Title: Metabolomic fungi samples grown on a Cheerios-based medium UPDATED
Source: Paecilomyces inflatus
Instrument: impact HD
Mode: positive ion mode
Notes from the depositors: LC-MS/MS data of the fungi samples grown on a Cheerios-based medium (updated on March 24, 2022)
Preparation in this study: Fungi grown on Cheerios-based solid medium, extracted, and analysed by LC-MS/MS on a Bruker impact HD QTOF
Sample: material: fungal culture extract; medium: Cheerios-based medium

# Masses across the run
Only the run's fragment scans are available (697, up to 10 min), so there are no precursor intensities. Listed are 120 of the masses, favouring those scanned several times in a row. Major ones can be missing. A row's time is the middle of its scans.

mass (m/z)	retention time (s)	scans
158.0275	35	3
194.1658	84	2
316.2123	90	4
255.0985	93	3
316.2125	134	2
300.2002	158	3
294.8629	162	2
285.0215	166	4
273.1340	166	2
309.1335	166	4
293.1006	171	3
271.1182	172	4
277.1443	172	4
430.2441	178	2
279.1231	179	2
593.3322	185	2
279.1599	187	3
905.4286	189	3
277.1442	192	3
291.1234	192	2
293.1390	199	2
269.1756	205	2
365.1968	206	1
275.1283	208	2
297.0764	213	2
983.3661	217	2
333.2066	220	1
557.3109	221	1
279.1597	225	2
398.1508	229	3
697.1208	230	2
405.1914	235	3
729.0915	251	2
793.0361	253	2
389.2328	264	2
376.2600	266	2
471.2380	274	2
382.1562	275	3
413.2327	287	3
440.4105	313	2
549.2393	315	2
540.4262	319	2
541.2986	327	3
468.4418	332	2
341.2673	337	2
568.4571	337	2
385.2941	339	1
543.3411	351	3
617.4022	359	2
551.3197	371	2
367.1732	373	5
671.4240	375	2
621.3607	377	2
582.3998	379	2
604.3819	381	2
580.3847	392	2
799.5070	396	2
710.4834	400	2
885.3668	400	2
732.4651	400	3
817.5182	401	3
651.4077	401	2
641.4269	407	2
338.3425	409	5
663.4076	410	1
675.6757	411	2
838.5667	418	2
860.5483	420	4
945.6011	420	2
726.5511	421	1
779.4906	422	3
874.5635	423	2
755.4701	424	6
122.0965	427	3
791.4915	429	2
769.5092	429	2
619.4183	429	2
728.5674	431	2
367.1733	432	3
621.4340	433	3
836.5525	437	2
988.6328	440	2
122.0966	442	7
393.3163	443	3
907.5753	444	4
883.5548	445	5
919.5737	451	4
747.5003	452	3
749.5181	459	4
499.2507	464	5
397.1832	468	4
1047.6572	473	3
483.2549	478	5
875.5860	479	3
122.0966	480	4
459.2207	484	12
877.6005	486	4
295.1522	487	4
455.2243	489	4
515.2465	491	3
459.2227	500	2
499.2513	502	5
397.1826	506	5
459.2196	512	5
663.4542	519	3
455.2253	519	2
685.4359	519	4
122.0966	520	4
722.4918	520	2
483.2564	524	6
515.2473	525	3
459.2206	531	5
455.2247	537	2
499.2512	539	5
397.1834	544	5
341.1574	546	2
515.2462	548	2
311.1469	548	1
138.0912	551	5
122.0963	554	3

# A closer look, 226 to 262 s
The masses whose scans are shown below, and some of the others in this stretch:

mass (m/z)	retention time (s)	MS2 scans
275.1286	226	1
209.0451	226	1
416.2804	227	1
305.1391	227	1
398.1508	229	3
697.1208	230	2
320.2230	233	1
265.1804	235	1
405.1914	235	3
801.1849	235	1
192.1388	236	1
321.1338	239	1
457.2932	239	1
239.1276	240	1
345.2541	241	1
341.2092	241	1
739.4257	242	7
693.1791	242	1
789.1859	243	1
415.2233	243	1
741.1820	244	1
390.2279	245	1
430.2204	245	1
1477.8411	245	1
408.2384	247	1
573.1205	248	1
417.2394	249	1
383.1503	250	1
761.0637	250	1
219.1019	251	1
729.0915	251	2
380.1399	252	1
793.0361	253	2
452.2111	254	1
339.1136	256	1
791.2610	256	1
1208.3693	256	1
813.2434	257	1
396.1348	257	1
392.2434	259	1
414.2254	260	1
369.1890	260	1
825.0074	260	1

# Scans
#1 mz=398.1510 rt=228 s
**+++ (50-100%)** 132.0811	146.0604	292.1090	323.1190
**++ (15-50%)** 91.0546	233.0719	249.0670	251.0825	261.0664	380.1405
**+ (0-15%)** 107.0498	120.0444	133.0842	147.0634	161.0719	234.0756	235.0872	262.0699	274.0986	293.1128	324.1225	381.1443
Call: [M+H]+ of C24H19N3O3, probably benzomalvin E, CN1C(=O)c2ccccc2-n2c(nc3ccccc3c2=O)C1C(O)c1ccccc1.
Peak formulas, by exact mass:
  380.1405 = C24H18N3O2+ (H2O lost)
  323.1190 = C22H15N2O+ (C2H5NO2 lost)
  292.1090 = C17H14N3O2+ (*C1c2nc3ccccc3c(=O)n2-c2ccccc2C(=O)N1C)
  274.0986 = C17H12N3O+
  261.0664 = C16H9N2O2+
  251.0825 = C15H11N2O2+
  249.0670 = C15H9N2O2+
  235.0872 = C15H11N2O+
  233.0719 = C15H9N2O+
  161.0719 = C9H9N2O+
  146.0604 = C9H8NO+
  132.0811 = C9H10N+
  120.0444 = C7H6NO+
  107.0498 = C7H7O+ (*C(O)c1ccccc1)
  91.0546 = C7H7+ benzyl/tropylium
Possible structures for C24H19N3O3 [M+H]+ (probability):
  benzomalvin E, CN1C(=O)c2ccccc2-n2c(nc3ccccc3c2=O)C1C(O)c1ccccc1: 0.72
  none of these: 0.28

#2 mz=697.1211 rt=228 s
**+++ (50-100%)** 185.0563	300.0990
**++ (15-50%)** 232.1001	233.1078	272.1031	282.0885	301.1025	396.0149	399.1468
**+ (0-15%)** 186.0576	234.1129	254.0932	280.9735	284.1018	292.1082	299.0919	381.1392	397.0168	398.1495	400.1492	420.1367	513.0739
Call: No confident match or formula.

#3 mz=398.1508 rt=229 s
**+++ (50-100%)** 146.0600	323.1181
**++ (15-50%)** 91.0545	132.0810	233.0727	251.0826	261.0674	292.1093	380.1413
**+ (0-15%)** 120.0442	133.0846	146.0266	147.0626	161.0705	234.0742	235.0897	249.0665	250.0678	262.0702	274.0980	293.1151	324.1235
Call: [M+H]+ of C24H19N3O3, probably benzomalvin E, CN1C(=O)c2ccccc2-n2c(nc3ccccc3c2=O)C1C(O)c1ccccc1.
Peak formulas, by exact mass:
  380.1413 = C24H18N3O2+ (H2O lost)
  323.1181 = C22H15N2O+ (C2H5NO2 lost)
  292.1093 = C17H14N3O2+ (*C1c2nc3ccccc3c(=O)n2-c2ccccc2C(=O)N1C)
  274.0980 = C17H12N3O+
  261.0674 = C16H9N2O2+
  251.0826 = C15H11N2O2+
  249.0665 = C15H9N2O2+
  161.0705 = C9H9N2O+
  146.0600 = C9H8NO+
  132.0810 = C9H10N+
  120.0442 = C7H6NO+
  91.0545 = C7H7+ benzyl/tropylium
Possible structures for C24H19N3O3 [M+H]+ (probability):
  benzomalvin E, CN1C(=O)c2ccccc2-n2c(nc3ccccc3c2=O)C1C(O)c1ccccc1: 0.71
  none of these: 0.29

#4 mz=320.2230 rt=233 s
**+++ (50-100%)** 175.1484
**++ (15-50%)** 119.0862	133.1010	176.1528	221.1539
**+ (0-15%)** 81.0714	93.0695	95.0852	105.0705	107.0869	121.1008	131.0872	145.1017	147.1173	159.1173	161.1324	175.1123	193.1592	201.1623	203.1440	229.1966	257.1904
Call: Tentative composition C19H30NO3+.
Peak formulas, by exact mass:
  257.1904 = C18H25O+ (CH5NO2 lost)
  221.1539 = C14H21O2+ (C5H9NO lost)
  203.1440 = C14H19O+
  193.1592 = C13H21O+
  175.1484 = C13H19+
  175.1123 = C12H15O+
  161.1324 = C12H17+
  159.1173 = C12H15+
  147.1173 = C11H15+
  145.1017 = C11H13+
  133.1010 = C10H13+
  121.1008 = C9H13+
  119.0862 = C9H11+
  105.0705 = C8H9+
  95.0852 = C7H11+
  93.0695 = C7H9+

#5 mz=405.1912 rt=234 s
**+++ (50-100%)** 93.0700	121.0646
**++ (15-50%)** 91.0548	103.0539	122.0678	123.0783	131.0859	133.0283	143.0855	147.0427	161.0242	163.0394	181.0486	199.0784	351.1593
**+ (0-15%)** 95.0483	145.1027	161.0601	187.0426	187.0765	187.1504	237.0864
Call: Ion formula C22H29O7+; adduct and structure open.
Peak formulas, by exact mass:
  351.1593 = C22H23O4+ (3 H2O lost)
  187.0765 = C12H11O2+
  163.0394 = C9H7O3+
  161.0601 = C10H9O2+
  161.0242 = C9H5O3+
  143.0855 = C11H11+
  133.0283 = C8H5O2+
  131.0859 = C10H11+
  121.0646 = C8H9O+
  103.0539 = C8H7+
  93.0700 = C7H9+
  91.0548 = C7H7+

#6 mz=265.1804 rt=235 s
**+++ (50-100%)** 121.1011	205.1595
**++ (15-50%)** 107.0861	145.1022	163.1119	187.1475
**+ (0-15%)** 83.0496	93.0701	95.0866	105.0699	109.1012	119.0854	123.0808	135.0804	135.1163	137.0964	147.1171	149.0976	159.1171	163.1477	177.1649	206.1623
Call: Ion formula C16H25O3+; adduct and structure open.
Peak formulas, by exact mass:
  205.1595 = C14H21O+ (C2H4O2 lost)
  177.1649 = C13H21+ (C3H4O3 lost)
  163.1477 = C12H19+
  163.1119 = C11H15O+
  159.1171 = C12H15+
  147.1171 = C11H15+
  145.1022 = C11H13+
  137.0964 = C9H13O+
  135.1163 = C10H15+
  135.0804 = C9H11O+
  123.0808 = C8H11O+
  121.1011 = C9H13+
  119.0854 = C9H11+
  109.1012 = C8H13+
  107.0861 = C8H11+
  105.0699 = C8H9+
  95.0866 = C7H11+
  93.0701 = C7H9+
  83.0496 = C5H7O+

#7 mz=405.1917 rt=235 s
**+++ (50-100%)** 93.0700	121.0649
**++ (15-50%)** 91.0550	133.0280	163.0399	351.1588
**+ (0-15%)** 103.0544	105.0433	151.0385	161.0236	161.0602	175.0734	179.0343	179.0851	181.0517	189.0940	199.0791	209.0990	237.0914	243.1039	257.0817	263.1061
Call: C22H29O7+; most likely C22H28O7 as [M+H]+. No structure assigned.
Peak formulas, by exact mass:
  351.1588 = C22H23O4+ (3 H2O lost)
  257.0817 = C15H13O4+
  179.0851 = C14H11+
  179.0343 = C9H7O4+
  163.0399 = C9H7O3+
  161.0602 = C10H9O2+
  161.0236 = C9H5O3+
  151.0385 = C8H7O3+
  133.0280 = C8H5O2+
  121.0649 = C8H9O+
  103.0544 = C8H7+
  93.0700 = C7H9+
  91.0550 = C7H7+

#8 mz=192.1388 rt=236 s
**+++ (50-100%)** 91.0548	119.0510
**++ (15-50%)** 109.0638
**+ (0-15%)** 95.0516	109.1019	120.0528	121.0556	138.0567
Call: Tentative composition C12H18NO+. This spectrum alone may not be enough to confirm it. Some main peaks are unassigned, so the spectrum may be mixed.

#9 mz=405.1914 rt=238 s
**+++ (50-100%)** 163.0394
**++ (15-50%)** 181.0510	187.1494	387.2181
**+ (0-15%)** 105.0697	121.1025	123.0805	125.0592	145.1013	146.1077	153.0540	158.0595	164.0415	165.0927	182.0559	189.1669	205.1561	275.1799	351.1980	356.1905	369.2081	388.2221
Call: C22H29O7+; most likely C22H28O7 as [M+H]+. No structure assigned.
Peak formulas, by exact mass:
  187.1494 = C14H19+
  163.0394 = C9H7O3+
  153.0540 = C8H9O3+
  145.1013 = C11H13+
  123.0805 = C8H11O+

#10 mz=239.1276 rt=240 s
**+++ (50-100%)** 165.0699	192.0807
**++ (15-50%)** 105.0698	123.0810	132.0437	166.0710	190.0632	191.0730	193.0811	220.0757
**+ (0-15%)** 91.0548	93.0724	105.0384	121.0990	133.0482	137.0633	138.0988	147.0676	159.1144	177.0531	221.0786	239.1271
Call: Low-mass fragments fit 123.0810 C8H11O+, 105.0698 C8H9+, 91.0548 C7H7+.

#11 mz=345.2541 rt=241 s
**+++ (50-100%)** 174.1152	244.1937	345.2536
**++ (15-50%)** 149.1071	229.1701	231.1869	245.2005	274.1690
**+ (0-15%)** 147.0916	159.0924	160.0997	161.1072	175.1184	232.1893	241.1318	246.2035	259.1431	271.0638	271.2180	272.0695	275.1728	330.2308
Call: C21H33N2O2+; most likely C21H32N2O2 as [M+H]+. No structure assigned.
Peak formulas, by exact mass:
  345.2536 = C21H33N2O2+ precursor
  330.2308 = C20H30N2O2+•
  274.1690 = C16H22N2O2+•
  271.2180 = C18H27N2+ (C3H6O2 lost)
  244.1937 = C16H24N2+•
  231.1869 = C15H23N2+
  229.1701 = C15H21N2+
  174.1152 = C11H14N2+•
  161.1072 = C10H13N2+
  160.0997 = C10H12N2+•
  159.0924 = C10H11N2+
  149.1071 = C9H13N2+
  147.0916 = C9H11N2+

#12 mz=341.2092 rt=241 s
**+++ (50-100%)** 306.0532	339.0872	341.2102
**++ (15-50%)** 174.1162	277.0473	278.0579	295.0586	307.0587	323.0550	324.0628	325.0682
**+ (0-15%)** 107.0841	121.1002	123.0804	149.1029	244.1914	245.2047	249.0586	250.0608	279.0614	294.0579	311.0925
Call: Tentative composition C20H30NaO3+. This ion alone may not settle the call. Some main peaks are unassigned, so the spectrum may be mixed.

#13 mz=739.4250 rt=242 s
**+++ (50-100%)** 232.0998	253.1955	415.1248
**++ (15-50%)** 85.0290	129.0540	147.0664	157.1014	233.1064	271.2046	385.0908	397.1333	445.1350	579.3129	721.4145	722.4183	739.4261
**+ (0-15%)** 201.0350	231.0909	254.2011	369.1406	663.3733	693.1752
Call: Ion formula C39H63O13+; adduct and structure open. A better scan would help confirm this.
Peak formulas, by exact mass:
  739.4261 = C39H63O13+ precursor
  721.4145 = C39H61O12+ (H2O lost)
  663.3733 = C36H55O11+ (C3H8O2 lost)
  445.1350 = C19H25O12+
  415.1248 = C18H23O11+
  397.1333 = C15H25O12+
  369.1406 = C14H25O11+
  253.1955 = C19H25+
  157.1014 = C12H13+
  147.0664 = C6H11O4+
  129.0540 = C6H9O3+
  85.0290 = C4H5O2+

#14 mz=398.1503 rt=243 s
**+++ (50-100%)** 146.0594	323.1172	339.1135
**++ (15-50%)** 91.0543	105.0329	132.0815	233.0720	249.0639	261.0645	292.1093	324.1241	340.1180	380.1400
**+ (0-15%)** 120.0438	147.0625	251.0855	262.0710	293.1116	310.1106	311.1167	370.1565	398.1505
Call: [M+H]+ of C24H19N3O3; best candidate, uncertain: benzomalvin E, CN1C(=O)c2ccccc2-n2c(nc3ccccc3c2=O)C1C(O)c1ccccc1.
Peak formulas, by exact mass:
  398.1505 = C24H20N3O3+ precursor
  380.1400 = C24H18N3O2+ (H2O lost)
  370.1565 = C23H20N3O2+ (CO lost)
  339.1135 = C22H15N2O2+ (C2H5NO lost)
  292.1093 = C17H14N3O2+
  251.0855 = C20H11+
  233.0720 = C15H9N2O+
  146.0594 = C9H8NO+
  132.0815 = C9H10N+
  120.0438 = C7H6NO+
  105.0329 = C7H5O+
  91.0543 = C7H7+
Possible structures for C24H19N3O3 [M+H]+ (probability):
  benzomalvin E, CN1C(=O)c2ccccc2-n2c(nc3ccccc3c2=O)C1C(O)c1ccccc1: 0.69
  none of these: 0.31

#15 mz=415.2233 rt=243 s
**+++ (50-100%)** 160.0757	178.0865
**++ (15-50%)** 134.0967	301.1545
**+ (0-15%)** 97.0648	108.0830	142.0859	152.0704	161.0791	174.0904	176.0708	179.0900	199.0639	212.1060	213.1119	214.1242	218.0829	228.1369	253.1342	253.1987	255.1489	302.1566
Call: C23H31N2O5+; most likely C23H30N2O5 as [M+H]+. No structure assigned.
Peak formulas, by exact mass:
  301.1545 = C17H21N2O3+
  255.1489 = C16H19N2O+
  253.1342 = C16H17N2O+
  213.1119 = C11H17O4+
  178.0865 = C10H12NO2+
  176.0708 = C10H10NO2+
  160.0757 = C10H10NO+
  152.0704 = C8H10NO2+
  142.0859 = C7H12NO2+
  134.0967 = C9H12N+
  97.0648 = C6H9O+

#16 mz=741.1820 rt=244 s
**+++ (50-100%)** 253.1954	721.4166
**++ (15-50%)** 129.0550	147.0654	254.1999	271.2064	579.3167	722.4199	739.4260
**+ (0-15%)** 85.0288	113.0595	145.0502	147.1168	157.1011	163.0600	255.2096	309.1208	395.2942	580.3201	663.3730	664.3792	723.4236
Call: Low-mass fragments fit 157.1011 C12H13+, 147.1168 C11H15+, 145.0502 C6H9O4+, 129.0550 C6H9O3+, 85.0288 C4H5O2+.

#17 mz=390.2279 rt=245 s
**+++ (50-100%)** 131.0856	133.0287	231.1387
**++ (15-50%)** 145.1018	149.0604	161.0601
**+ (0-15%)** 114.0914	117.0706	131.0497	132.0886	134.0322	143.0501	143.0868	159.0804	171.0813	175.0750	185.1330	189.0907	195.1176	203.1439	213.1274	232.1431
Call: Ion formula C22H32NO5+; adduct and structure open.
Peak formulas, by exact mass:
  231.1387 = C15H19O2+
  213.1274 = C15H17O+
  203.1439 = C14H19O+
  195.1176 = C15H15+
  189.0907 = C12H13O2+
  185.1330 = C14H17+
  175.0750 = C11H11O2+
  171.0813 = C12H11O+
  161.0601 = C10H9O2+
  159.0804 = C11H11O+
  149.0604 = C9H9O2+
  145.1018 = C11H13+
  143.0868 = C11H11+
  143.0501 = C10H7O+
  133.0287 = C8H5O2+
  131.0856 = C10H11+
  131.0497 = C9H7O+
  117.0706 = C9H9+
  114.0914 = C6H12NO+

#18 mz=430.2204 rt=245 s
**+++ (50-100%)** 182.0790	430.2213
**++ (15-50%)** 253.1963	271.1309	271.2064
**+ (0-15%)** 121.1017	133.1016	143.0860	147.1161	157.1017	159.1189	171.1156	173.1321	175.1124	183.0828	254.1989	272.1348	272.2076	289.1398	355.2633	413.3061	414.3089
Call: Tentative composition C22H33NNaO6+. A better scan would help confirm this.
Peak formulas, by exact mass:
  430.2213 = C22H33NNaO6+ precursor
  271.2064 = C19H27O+
  271.1309 = C15H20NaO3+
  253.1963 = C19H25+
  182.0790 = C7H13NNaO3+
  175.1124 = C12H15O+
  157.1017 = C12H13+
  133.1016 = C10H13+

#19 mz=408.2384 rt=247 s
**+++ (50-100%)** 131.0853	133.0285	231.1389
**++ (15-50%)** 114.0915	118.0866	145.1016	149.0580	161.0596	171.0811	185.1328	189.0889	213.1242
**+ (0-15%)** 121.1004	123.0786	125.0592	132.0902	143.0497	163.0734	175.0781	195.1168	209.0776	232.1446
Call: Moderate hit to Berkedrimane B, CC(=O)NC(C(=O)OC1CCC(C)(C)C2CC=C3C(=O)OCC3(O)C12C)C(C)C; C22H33NO6 as [M+H]+. The formula is firmer than the structure.
Peak formulas, by exact mass:
  231.1389 = C15H19O2+
  195.1168 = C15H15+
  185.1328 = C14H17+
  171.0811 = C12H11O+
  161.0596 = C10H9O2+
  145.1016 = C11H13+
  143.0497 = C10H7O+
  133.0285 = C8H5O2+
  131.0853 = C10H11+
  118.0866 = C5H12NO2+
  114.0915 = C6H12NO+

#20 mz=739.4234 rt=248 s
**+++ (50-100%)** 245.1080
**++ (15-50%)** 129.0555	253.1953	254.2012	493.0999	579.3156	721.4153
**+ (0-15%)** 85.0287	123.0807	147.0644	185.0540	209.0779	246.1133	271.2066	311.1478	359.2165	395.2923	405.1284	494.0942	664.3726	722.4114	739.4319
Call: Losses from the precursor: H2O to 721.4153. Low-mass fragments fit 129.0555 C6H9O3+, 123.0807 C8H11O+, 85.0287 C4H5O2+.

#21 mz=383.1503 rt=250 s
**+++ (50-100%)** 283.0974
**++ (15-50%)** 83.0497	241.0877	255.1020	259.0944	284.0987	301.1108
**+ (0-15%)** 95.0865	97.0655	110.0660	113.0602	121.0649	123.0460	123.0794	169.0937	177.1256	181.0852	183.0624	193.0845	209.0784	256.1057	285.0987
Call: Tentative composition C22H23O6+.
Peak formulas, by exact mass:
  283.0974 = C17H15O4+
  255.1020 = C16H15O3+
  121.0649 = C8H9O+
  113.0602 = C6H9O2+
  97.0655 = C6H9O+
  95.0865 = C7H11+
  83.0497 = C5H7O+

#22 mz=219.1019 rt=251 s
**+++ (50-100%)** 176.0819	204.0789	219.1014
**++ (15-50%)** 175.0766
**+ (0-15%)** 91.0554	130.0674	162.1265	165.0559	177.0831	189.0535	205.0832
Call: Ion formula C13H15O3+; adduct and structure open. This ion alone may not settle the call.
Peak formulas, by exact mass:
  219.1014 = C13H15O3+ precursor
  204.0789 = C12H12O3+•
  175.0766 = C11H11O2+ (C2H4O lost)
  165.0559 = C9H9O3+ (C4H6 lost)
  91.0554 = C7H7+

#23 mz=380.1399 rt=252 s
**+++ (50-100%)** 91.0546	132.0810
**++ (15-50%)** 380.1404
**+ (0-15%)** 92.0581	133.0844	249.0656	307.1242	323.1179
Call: Neutral formula C24H17N3O2 ([M+H]+); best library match Benzomalvin B, SMILES CN1C(=O)c2ccccc2-n2c(nc3ccccc3c2=O)C1=Cc1ccccc1.
Peak formulas, by exact mass:
  380.1404 = C24H18N3O2+ precursor
  323.1179 = C22H15N2O+ (C2H3NO lost)
  307.1242 = C22H15N2+ (C2H3NO2 lost)
  249.0656 = C15H9N2O2+
  132.0810 = C9H10N+
  91.0546 = C7H7+ benzyl/tropylium

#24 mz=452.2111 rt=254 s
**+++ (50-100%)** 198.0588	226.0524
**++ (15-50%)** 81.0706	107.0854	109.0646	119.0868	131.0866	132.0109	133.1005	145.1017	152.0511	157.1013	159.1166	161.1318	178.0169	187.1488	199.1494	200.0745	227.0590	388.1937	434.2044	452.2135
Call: Low-mass fragments fit 159.1166 C12H15+, 157.1013 C12H13+, 145.1017 C11H13+, 107.0854 C8H11+, 81.0706 C6H9+.

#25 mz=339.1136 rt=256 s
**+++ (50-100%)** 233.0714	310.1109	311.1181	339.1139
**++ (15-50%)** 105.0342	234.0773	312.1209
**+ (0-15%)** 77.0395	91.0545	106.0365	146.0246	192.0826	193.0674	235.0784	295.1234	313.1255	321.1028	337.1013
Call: Ion formula C22H15N2O2+; adduct and structure open.
Peak formulas, by exact mass:
  339.1139 = C22H15N2O2+ precursor
  321.1028 = C22H13N2O+ (H2O lost)
  311.1181 = C21H15N2O+ (CO lost)
  310.1109 = C21H14N2O+•
  233.0714 = C15H9N2O+
  105.0342 = C7H5O+
  91.0545 = C7H7+

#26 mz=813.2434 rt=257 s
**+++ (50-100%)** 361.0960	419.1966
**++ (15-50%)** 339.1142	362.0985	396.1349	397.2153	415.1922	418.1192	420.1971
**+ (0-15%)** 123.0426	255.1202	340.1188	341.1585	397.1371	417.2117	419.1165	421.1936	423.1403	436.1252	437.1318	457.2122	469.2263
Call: [2M+Na]+ of C24H17N3O3, probably CN1C(=O)c2ccccc2-n2c(nc3ccccc3c2=O)C12OC2c1ccccc1. This ion alone may not settle the call.
Peak formulas, by exact mass:
  419.1165 = C28H16N2NaO+
  418.1192 = C26H16N3O3+
  396.1349 = C24H18N3O3+
  361.0960 = C22H14N2NaO2+

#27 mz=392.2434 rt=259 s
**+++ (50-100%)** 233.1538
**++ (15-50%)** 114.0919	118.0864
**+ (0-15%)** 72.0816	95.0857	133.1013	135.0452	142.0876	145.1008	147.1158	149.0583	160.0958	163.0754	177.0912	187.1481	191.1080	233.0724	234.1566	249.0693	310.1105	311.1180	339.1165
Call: [M+H]+ of C22H33NO5; best candidate, uncertain: Berkedrimane A, CC(=O)NC(C(=O)OC1CCC(C)(C)C2CC=C3C(=O)OCC3C12C)C(C)C.
Peak formulas, by exact mass:
  233.1538 = C15H21O2+
  191.1080 = C12H15O2+
  187.1481 = C14H19+
  177.0912 = C11H13O2+
  163.0754 = C10H11O2+
  145.1008 = C11H13+
  135.0452 = C8H7O2+
  133.1013 = C10H13+
  118.0864 = C5H12NO2+
  114.0919 = C6H12NO+
  95.0857 = C7H11+
  72.0816 = C4H10N+
Possible structures for C22H33NO5 [M+H]+ (probability):
  Berkedrimane A, CC(=O)NC(C(=O)OC1CCC(C)(C)C2CC=C3C(=O)OCC3C12C)C(C)C: 0.56
  none of these: 0.44

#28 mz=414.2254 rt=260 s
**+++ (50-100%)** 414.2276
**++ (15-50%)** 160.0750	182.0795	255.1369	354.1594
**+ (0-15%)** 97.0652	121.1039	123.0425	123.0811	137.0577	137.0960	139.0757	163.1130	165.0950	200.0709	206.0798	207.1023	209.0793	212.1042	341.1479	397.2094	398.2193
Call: Elutes with scan 27, and the two masses fit one molecule, C22H33NO5, as [M+H]+ there and [M+Na]+ here. So this ion is probably C22H33NNaO5+.
Peak formulas, by exact mass:
  414.2276 = C22H33NNaO5+ precursor
  255.1369 = C15H20NaO2+
  212.1042 = C12H15NNaO+
  209.0793 = C9H14NaO4+
  207.1023 = C12H15O3+
  206.0798 = C9H13NNaO3+
  200.0709 = C12H10NO2+
  182.0795 = C7H13NNaO3+
  163.1130 = C11H15O+
  139.0757 = C8H11O2+
  137.0960 = C9H13O+
  137.0577 = C6H10NaO2+
  123.0811 = C8H11O+
  97.0652 = C6H9O+

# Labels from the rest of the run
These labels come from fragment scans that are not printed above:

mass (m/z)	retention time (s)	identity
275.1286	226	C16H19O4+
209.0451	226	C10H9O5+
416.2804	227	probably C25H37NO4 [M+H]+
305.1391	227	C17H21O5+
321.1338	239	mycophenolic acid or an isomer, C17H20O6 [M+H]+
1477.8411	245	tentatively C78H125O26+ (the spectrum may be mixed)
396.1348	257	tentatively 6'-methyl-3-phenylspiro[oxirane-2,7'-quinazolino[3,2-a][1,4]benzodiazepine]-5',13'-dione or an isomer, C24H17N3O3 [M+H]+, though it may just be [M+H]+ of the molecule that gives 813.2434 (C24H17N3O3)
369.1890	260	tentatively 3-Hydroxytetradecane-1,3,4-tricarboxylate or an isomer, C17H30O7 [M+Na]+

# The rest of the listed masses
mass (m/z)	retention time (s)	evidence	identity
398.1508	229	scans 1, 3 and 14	likely benzomalvin E, C24H19N3O3 [M+H]+
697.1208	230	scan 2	unknown
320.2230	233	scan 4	tentatively C19H30NO3+
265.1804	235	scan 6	C16H25O3+
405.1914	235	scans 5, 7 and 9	probably C22H28O7 [M+H]+
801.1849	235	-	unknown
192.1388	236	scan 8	tentatively C12H18NO+ (the spectrum may be mixed)
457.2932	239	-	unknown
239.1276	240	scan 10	unknown
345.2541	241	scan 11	probably C21H32N2O2 [M+H]+
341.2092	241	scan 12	tentatively C20H30NaO3+ (the spectrum may be mixed)
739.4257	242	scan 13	probably C39H63O13+
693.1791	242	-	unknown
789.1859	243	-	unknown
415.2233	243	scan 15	probably C23H30N2O5 [M+H]+
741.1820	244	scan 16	unknown
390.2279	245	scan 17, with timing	probably [M+H-H2O]+ of the molecule that gives 408.2384 (tentatively Berkedrimane B or an isomer)
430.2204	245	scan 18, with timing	probably [M+Na]+ of the molecule that gives 408.2384 (tentatively Berkedrimane B or an isomer)
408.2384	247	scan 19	tentatively Berkedrimane B or an isomer, C22H33NO6 [M+H]+
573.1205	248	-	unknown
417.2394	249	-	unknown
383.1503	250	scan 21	tentatively C22H23O6+
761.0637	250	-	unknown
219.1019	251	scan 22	probably C13H15O3+
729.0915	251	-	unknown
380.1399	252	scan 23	putatively Benzomalvin B, C24H17N3O2 [M+H]+
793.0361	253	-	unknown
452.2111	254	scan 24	unknown
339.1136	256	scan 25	C22H15N2O2+
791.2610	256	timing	probably [2M+H]+ of the molecule that gives 813.2434 (C24H17N3O3)
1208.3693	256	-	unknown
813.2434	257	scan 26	likely CN1C(=O)c2ccccc2-n2c(nc3ccccc3c2=O)C12OC2c1ccccc1, C24H17N3O3 [2M+Na]+
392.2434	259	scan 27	tentatively Berkedrimane A, C22H33NO5 [M+H]+
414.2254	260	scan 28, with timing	probably [M+Na]+ of the molecule that gives 392.2434 (tentatively Berkedrimane A)
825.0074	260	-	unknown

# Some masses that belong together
- At 247 s, 3 masses probably come from one molecule, tentatively Berkedrimane B or an isomer (C22H33NO6): 408.2384 [M+H]+, 430.2204 [M+Na]+ and 390.2279 [M+H-H2O]+.
- At 257 s, 2 masses probably come from one molecule, likely CN1C(=O)c2ccccc2-n2c(nc3ccccc3c2=O)C12OC2c1ccccc1 (C24H17N3O3): 813.2434 [2M+Na]+ and 791.2610 [2M+H]+.
- At 259 s, 2 masses probably come from one molecule, tentatively Berkedrimane A (C22H33NO5): 392.2434 [M+H]+ and 414.2254 [M+Na]+.